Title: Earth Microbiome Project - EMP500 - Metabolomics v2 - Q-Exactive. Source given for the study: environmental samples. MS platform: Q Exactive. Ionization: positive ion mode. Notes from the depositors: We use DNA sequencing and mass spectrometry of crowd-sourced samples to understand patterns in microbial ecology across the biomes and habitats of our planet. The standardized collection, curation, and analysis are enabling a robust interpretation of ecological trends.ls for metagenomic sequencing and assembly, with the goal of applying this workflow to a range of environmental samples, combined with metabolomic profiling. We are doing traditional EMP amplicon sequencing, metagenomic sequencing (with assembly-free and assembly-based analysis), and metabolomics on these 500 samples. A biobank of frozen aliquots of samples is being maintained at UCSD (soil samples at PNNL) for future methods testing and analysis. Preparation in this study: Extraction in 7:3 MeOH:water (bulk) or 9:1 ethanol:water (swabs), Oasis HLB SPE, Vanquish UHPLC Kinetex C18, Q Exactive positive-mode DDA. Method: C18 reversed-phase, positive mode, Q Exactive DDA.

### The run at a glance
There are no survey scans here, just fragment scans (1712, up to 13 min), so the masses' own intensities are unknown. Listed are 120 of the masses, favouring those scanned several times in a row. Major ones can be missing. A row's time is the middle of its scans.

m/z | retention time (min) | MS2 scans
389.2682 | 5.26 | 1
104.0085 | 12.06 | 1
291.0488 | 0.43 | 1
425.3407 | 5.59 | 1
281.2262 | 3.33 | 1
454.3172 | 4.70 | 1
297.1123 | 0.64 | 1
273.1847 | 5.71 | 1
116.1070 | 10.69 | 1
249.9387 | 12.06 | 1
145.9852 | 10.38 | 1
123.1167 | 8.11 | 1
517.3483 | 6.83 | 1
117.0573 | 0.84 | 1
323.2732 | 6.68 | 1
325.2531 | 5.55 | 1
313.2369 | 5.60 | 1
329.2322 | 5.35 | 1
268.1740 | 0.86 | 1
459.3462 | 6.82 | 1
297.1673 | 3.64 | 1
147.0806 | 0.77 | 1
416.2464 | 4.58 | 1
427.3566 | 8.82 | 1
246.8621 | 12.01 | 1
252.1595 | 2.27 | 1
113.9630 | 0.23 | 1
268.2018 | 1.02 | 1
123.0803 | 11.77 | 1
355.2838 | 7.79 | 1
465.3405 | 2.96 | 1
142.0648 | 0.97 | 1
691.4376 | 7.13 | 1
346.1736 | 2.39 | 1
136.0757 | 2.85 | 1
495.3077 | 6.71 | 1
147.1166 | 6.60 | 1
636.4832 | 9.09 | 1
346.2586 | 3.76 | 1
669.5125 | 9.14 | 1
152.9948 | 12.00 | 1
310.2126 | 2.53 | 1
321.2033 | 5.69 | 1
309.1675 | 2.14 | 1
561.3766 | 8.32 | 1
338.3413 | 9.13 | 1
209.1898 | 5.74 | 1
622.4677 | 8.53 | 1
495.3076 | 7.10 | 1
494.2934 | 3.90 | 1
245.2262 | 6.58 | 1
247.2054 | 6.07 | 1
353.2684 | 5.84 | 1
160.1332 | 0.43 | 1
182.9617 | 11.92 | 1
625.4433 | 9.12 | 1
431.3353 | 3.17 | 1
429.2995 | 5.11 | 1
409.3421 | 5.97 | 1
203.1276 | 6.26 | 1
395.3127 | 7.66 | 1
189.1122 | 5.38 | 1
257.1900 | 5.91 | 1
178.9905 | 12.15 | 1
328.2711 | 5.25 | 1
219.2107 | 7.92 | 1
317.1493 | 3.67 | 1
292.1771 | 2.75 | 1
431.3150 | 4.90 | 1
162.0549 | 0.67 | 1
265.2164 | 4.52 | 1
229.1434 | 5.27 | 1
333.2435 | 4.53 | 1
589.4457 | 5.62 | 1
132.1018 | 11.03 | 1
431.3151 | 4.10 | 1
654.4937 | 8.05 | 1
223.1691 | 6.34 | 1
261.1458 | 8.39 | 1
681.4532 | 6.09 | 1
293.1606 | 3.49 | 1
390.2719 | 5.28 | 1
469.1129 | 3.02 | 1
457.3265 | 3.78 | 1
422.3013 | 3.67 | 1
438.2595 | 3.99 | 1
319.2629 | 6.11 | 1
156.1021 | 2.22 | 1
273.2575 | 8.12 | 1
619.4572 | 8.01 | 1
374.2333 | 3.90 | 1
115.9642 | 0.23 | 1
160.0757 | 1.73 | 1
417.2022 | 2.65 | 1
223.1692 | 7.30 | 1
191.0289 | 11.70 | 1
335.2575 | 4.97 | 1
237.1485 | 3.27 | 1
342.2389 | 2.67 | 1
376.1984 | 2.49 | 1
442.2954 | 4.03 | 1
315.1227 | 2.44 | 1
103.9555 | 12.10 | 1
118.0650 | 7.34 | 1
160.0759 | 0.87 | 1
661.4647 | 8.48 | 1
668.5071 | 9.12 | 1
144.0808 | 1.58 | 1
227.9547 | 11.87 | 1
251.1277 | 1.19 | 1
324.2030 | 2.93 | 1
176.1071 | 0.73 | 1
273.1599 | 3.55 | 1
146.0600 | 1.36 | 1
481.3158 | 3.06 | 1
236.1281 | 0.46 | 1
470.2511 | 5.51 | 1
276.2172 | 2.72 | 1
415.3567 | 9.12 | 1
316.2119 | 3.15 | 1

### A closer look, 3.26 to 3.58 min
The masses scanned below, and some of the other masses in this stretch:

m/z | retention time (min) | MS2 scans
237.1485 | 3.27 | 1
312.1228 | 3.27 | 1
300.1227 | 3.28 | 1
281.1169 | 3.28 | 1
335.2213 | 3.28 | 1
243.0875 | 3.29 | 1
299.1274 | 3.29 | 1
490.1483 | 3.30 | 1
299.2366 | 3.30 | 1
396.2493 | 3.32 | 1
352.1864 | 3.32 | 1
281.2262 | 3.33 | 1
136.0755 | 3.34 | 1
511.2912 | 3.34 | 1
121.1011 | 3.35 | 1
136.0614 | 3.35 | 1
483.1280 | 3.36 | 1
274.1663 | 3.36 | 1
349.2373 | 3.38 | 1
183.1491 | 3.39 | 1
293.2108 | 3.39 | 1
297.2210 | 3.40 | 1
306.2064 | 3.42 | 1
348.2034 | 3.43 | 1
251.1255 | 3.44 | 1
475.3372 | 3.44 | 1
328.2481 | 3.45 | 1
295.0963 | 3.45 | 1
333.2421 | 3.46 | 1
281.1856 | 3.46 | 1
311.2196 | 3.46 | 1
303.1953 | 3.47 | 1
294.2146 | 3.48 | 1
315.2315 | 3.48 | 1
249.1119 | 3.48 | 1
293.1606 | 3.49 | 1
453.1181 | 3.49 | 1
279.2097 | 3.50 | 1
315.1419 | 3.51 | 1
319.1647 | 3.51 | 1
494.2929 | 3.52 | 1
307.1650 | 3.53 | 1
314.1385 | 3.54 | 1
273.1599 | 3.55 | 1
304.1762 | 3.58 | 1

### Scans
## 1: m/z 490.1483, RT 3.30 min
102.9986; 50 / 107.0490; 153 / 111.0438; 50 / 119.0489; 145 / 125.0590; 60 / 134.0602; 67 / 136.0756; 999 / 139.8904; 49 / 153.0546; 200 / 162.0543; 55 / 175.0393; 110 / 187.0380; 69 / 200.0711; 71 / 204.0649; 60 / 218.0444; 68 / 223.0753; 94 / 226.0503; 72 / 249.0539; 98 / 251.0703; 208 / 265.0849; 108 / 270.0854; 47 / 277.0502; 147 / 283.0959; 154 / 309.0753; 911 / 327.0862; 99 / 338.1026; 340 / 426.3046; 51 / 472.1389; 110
Assigned product ions: 338.1026 C19H16NO5+, 309.0753 C18H13O5+, 136.0756 C8H10NO+. The ion is C27H24NO8+.

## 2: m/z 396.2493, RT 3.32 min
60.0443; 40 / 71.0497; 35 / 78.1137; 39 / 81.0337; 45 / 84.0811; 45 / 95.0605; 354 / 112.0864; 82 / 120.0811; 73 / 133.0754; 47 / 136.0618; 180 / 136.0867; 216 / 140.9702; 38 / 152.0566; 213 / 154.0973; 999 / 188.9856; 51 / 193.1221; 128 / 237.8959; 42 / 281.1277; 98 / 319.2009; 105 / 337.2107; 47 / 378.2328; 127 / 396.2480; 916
Small ions: 154.0973 C7H12N3O+, 136.0867 C7H10N3+, 136.0618 C5H6N5+, 112.0864 C5H10N3+, 95.0605 C5H7N2+. Formula candidates: C20H34N3O5+ 0.36. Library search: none.

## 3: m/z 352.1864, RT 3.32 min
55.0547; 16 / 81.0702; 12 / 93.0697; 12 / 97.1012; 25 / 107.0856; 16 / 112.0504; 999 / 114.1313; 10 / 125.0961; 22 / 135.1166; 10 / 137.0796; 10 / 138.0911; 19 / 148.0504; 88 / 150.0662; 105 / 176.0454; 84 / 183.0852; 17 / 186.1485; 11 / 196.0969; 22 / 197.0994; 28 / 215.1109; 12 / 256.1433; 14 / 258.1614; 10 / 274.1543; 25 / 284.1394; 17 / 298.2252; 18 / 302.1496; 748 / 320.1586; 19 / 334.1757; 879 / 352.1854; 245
Ion C17H26N3O5+, likely [M+H]+ of C17H25N3O5; structure open.
Candidates for C17H25N3O5 [M+H]+, with the chance of each: 0.07 O=C(O)CCCCCCCCC(=O)CCC(=O)Nc1cc[nH]c(=O)n1 (in silico) | 0.05 O=C(O)CCC(=O)CCCCCCCCC(=O)Nc1cc[nH]c(=O)n1 (in silico) | 0.88 something else

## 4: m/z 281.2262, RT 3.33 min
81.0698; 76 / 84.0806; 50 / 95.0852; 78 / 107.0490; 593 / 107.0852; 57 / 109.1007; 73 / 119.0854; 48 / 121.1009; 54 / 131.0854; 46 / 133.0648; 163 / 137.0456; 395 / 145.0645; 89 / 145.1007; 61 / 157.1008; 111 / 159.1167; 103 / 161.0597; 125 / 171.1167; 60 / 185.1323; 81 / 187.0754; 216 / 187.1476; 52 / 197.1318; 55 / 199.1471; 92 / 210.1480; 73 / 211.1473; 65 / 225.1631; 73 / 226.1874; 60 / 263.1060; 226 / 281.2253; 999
Precursor loses C4H8 to 225.1631. Small ions: 159.1167 C12H15+, 157.1008 C12H13+, 109.1007 C8H13+, 95.0852 C7H11+, 81.0698 C6H9+. No formula scored well. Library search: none.

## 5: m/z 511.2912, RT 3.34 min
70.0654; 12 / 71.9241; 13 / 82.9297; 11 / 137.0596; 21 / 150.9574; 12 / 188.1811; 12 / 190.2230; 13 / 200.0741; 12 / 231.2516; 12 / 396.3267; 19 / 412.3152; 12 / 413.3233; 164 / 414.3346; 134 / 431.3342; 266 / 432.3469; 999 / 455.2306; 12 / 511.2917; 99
Precursor loses SO3 to 431.3342. Ion formula probably C27H44NO6S+. What was isolated is the M+1 isotope of that ion.

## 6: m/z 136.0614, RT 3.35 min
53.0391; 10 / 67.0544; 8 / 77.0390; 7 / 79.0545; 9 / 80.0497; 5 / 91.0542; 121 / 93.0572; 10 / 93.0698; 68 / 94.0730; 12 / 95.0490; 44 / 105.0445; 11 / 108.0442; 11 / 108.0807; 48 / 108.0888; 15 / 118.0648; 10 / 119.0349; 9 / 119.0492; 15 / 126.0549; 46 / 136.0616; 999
Ion formula probably C5H6N5+. The call may need more than this one scan.

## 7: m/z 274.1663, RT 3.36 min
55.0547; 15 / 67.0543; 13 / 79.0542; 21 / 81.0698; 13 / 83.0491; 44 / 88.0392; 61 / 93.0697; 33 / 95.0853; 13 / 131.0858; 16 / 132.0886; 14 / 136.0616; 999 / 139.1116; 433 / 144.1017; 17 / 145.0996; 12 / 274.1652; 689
Assigned product ions: 139.1116 C9H15O+, 136.0616 C5H6N5+, 83.0491 C5H7O+. Ion C14H20N5O+, likely [M+H]+ of C14H19N5O; structure open. Likely class: Imidazopyrimidines.

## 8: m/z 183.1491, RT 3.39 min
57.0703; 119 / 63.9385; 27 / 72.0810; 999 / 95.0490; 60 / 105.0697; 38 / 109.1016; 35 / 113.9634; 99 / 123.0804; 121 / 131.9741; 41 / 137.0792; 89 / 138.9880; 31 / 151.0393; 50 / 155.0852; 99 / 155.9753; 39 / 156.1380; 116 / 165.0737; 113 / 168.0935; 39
Precursor loses HCN to 156.1380. Fragment formulas: 123.0804 C8H11O+, 72.0810 C4H10N+. Ion C10H19N2O+, likely [M+H]+ of C10H18N2O; structure open.

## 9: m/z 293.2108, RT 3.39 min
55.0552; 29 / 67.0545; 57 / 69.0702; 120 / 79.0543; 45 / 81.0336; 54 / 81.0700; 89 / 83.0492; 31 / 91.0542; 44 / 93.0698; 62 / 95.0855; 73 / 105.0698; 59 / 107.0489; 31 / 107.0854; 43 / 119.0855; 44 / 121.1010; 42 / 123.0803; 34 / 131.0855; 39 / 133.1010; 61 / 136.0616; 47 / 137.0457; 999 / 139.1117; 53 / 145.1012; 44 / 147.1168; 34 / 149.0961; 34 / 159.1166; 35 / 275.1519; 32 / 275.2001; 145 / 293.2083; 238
Precursor loses H2O to 275.2001. The ion is C18H29O3+. Some main peaks are unassigned, so the spectrum may be mixed.

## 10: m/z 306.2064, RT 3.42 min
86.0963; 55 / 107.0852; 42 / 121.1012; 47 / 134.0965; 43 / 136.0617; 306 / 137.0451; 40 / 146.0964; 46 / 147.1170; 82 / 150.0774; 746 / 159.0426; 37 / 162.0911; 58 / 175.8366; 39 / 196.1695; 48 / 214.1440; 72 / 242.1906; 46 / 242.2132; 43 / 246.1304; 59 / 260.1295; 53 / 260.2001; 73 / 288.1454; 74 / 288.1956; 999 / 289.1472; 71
Precursor loses H2O to 288.1956. Ion C18H28NO3+, likely [M+H]+ of C18H27NO3; structure open.

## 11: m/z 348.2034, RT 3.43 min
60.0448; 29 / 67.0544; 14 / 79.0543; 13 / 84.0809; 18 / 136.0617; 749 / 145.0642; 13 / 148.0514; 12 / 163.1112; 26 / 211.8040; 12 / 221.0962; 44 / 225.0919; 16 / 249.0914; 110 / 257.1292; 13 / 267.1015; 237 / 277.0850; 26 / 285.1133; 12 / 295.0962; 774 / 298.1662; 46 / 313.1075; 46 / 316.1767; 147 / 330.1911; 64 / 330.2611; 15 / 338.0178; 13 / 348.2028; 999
Precursor loses CH4O to 316.1767. Small ions: 136.0617 C5H6N5+. No formula scored well. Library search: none.

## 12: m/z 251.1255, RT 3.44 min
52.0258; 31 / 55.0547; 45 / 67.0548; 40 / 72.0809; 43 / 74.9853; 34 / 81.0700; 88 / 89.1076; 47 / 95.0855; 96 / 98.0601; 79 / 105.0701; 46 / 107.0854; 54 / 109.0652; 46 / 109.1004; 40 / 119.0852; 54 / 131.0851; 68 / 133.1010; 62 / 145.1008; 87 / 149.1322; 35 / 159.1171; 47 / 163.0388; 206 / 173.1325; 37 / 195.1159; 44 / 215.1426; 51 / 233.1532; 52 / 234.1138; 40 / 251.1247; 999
Ion formula probably C12H20NaO4+. Another ion of the same compound would help confirm this.

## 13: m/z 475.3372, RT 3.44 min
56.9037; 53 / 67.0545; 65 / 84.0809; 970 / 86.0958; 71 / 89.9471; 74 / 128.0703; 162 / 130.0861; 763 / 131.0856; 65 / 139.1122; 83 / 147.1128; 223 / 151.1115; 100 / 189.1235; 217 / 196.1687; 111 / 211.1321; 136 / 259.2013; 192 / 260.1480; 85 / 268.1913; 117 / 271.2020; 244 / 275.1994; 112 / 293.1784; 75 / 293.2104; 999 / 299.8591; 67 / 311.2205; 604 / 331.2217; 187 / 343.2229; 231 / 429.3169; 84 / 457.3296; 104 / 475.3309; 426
Ion formula probably C24H47N2O7+.

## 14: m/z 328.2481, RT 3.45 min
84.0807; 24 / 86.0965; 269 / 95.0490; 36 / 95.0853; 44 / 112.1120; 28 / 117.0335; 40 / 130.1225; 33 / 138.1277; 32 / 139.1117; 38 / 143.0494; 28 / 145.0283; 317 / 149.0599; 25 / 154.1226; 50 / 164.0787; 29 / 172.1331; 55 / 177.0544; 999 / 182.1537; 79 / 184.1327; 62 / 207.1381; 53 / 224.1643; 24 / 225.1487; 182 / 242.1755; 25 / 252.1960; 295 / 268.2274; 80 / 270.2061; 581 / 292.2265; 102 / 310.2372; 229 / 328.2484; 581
Precursor loses H2O to 310.2372, 2 H2O to 292.2265. Assigned ions: 310.2372 C18H32NO3+, 270.2061 C15H28NO3+, 252.1960 C15H26NO2+, 86.0965 C5H12N+. The ion is C18H34NO4+.

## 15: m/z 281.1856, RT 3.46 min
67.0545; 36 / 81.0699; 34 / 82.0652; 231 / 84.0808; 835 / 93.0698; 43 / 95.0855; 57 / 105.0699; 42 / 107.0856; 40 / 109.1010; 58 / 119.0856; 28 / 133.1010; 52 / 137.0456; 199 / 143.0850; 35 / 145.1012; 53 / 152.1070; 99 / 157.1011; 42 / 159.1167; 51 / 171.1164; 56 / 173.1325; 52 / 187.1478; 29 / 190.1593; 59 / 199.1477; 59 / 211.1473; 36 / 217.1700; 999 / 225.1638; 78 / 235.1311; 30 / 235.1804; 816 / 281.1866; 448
Assigned product ions: 217.1700 C14H21N2+, 84.0808 C5H10N+. Ion formula probably C15H25N2O3+.

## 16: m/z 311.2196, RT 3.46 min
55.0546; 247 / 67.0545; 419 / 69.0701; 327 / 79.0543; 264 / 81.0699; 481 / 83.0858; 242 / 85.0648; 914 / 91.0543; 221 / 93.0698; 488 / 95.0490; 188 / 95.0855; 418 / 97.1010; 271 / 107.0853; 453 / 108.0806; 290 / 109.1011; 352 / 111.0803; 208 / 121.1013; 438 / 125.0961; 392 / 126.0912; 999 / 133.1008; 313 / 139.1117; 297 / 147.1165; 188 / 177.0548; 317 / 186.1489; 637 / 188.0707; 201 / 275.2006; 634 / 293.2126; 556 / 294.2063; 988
Small ions: 107.0853 C8H11+, 93.0698 C7H9+, 85.0648 C5H9O+, 81.0699 C6H9+, 67.0545 C5H7+. No formula scored well. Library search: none.

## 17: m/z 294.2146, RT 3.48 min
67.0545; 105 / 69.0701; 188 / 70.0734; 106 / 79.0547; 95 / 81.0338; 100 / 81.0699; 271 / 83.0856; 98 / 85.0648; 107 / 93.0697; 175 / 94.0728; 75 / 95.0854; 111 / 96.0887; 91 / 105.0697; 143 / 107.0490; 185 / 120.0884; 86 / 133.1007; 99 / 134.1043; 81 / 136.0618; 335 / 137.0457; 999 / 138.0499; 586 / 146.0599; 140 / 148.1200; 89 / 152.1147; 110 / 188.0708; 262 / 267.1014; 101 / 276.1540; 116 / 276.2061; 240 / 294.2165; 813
Ion formula probably C18H29O3+. What was isolated is the M+1 isotope of that ion.

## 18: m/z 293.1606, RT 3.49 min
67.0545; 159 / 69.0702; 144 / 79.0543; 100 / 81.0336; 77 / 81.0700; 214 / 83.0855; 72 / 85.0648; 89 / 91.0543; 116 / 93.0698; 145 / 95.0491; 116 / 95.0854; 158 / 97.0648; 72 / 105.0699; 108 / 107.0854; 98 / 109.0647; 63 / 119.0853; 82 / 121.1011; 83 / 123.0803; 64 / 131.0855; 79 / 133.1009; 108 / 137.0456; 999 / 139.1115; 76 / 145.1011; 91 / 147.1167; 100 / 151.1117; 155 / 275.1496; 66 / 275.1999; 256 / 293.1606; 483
Ion formula probably C14H21N4O3+. The call may need more than this one scan.
Candidates for C14H20N4O3 [M+H]+, with the chance of each: 0.18 N=C(N)NCC(O)CCNC(=O)C=Cc1ccc(O)cc1 | 0.09 NC(N)=NCCC(O)CNC(=O)C=Cc1ccc(O)cc1 | 0.73 something else

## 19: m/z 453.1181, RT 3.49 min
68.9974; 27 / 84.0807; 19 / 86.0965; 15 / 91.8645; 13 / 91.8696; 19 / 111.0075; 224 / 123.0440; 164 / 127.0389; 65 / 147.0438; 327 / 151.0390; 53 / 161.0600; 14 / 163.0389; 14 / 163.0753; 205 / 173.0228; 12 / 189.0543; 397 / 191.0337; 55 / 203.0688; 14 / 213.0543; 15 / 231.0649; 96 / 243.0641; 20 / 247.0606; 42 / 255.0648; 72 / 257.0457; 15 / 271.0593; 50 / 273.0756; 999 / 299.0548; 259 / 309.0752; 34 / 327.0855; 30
Ion formula probably C24H21O9+.

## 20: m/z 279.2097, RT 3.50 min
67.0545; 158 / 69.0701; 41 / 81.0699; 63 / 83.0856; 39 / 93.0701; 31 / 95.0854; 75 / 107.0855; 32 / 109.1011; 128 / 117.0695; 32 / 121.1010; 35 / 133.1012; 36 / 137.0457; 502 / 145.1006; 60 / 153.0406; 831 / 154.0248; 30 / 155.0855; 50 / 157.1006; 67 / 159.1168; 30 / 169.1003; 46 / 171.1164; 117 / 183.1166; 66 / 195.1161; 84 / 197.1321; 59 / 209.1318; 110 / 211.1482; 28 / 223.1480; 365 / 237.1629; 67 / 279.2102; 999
Precursor loses C4H8 to 223.1480. Small ions: 171.1164 C13H15+, 157.1006 C12H13+, 109.1011 C8H13+, 95.0854 C7H11+, 67.0545 C5H7+. No formula scored well. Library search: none.

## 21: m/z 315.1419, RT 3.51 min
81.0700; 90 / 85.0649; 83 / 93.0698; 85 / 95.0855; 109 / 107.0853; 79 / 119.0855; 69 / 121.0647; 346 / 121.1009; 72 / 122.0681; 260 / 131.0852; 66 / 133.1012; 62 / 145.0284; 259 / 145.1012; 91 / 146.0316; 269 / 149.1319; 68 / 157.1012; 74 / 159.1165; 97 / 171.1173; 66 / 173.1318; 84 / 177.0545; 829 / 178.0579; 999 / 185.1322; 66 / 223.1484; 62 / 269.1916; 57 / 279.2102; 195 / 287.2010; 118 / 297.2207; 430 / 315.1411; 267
The ion is C18H20NO4+. What was isolated is the M+1 isotope of that ion.

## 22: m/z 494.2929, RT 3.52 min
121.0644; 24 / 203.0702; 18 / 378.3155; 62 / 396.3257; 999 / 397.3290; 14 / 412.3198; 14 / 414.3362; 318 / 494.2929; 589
Precursor loses SO3 to 414.3362. Ion C27H44NO5S+, likely [M+H]+ of C27H43NO5S; structure open.

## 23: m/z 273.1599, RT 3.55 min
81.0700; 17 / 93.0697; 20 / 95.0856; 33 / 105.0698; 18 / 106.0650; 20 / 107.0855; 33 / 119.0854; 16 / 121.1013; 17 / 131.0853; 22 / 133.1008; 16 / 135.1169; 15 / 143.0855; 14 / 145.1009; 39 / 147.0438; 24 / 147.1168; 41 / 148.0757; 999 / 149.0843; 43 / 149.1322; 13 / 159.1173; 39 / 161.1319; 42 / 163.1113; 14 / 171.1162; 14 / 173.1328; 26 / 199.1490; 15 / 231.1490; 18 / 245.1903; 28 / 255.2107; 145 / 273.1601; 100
Ion formula probably C16H21N2O2+. This scan alone may not settle the call.

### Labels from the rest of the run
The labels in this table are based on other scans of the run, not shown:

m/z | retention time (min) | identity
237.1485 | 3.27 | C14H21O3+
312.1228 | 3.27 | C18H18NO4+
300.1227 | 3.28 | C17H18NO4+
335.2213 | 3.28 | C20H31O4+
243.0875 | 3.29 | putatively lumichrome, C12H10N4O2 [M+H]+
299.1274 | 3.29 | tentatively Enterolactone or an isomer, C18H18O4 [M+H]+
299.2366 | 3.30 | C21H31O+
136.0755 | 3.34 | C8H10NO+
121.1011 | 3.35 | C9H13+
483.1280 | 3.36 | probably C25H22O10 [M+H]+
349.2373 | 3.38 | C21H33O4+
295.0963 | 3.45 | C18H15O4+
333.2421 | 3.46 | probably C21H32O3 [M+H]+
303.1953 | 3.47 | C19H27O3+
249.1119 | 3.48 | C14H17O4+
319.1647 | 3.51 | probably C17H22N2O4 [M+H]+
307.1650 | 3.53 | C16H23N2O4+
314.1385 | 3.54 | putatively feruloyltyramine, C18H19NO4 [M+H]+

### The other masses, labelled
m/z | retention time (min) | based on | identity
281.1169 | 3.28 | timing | probably [M+H-H2O]+ of the molecule that gives 299.1274 (tentatively Enterolactone or an isomer)
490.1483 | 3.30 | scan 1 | C27H24NO8+
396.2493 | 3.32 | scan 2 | unknown
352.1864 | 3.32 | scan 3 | probably C17H25N3O5 [M+H]+
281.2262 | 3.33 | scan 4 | unknown
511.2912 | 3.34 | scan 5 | perhaps an isotope peak of C27H44NO6S+
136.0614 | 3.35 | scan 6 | tentatively C5H6N5+
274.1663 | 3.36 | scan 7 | probably C14H19N5O [M+H]+
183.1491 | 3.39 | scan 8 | probably C10H18N2O [M+H]+
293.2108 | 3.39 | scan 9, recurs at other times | probably C18H29O3+ (the spectrum may be mixed) (perhaps background, or a peak's tail)
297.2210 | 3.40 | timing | probably [M+H-2H2O]+ of the molecule that gives 333.2421 (C21H32O3)
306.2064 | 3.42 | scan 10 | probably C18H27NO3 [M+H]+
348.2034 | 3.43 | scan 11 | unknown
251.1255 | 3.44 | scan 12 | tentatively C12H20NaO4+
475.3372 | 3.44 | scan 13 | tentatively C24H47N2O7+
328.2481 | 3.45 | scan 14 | C18H34NO4+
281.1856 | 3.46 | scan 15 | tentatively C15H25N2O3+
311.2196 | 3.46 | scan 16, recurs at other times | unknown (perhaps background, or a peak's tail)
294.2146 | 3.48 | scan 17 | perhaps an isotope peak of C18H29O3+
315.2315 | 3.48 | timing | probably [M+H-H2O]+ of the molecule that gives 333.2421 (C21H32O3)
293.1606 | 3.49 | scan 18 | tentatively C14H21N4O3+
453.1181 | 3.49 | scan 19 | tentatively C24H21O9+
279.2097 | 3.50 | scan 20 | unknown
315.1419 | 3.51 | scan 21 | perhaps an isotope peak of C18H20NO4+
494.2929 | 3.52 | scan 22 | probably C27H43NO5S [M+H]+
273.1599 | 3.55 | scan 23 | tentatively C16H21N2O2+
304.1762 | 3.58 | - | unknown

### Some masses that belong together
- At 3.29 min, 2 masses probably come from one molecule, tentatively Enterolactone or an isomer (C18H18O4): 299.1274 [M+H]+ and 281.1169 [M+H-H2O]+.
- At 3.46 min, 3 masses probably come from one molecule, C21H32O3: 333.2421 [M+H]+, 315.2315 [M+H-H2O]+ and 297.2210 [M+H-2H2O]+.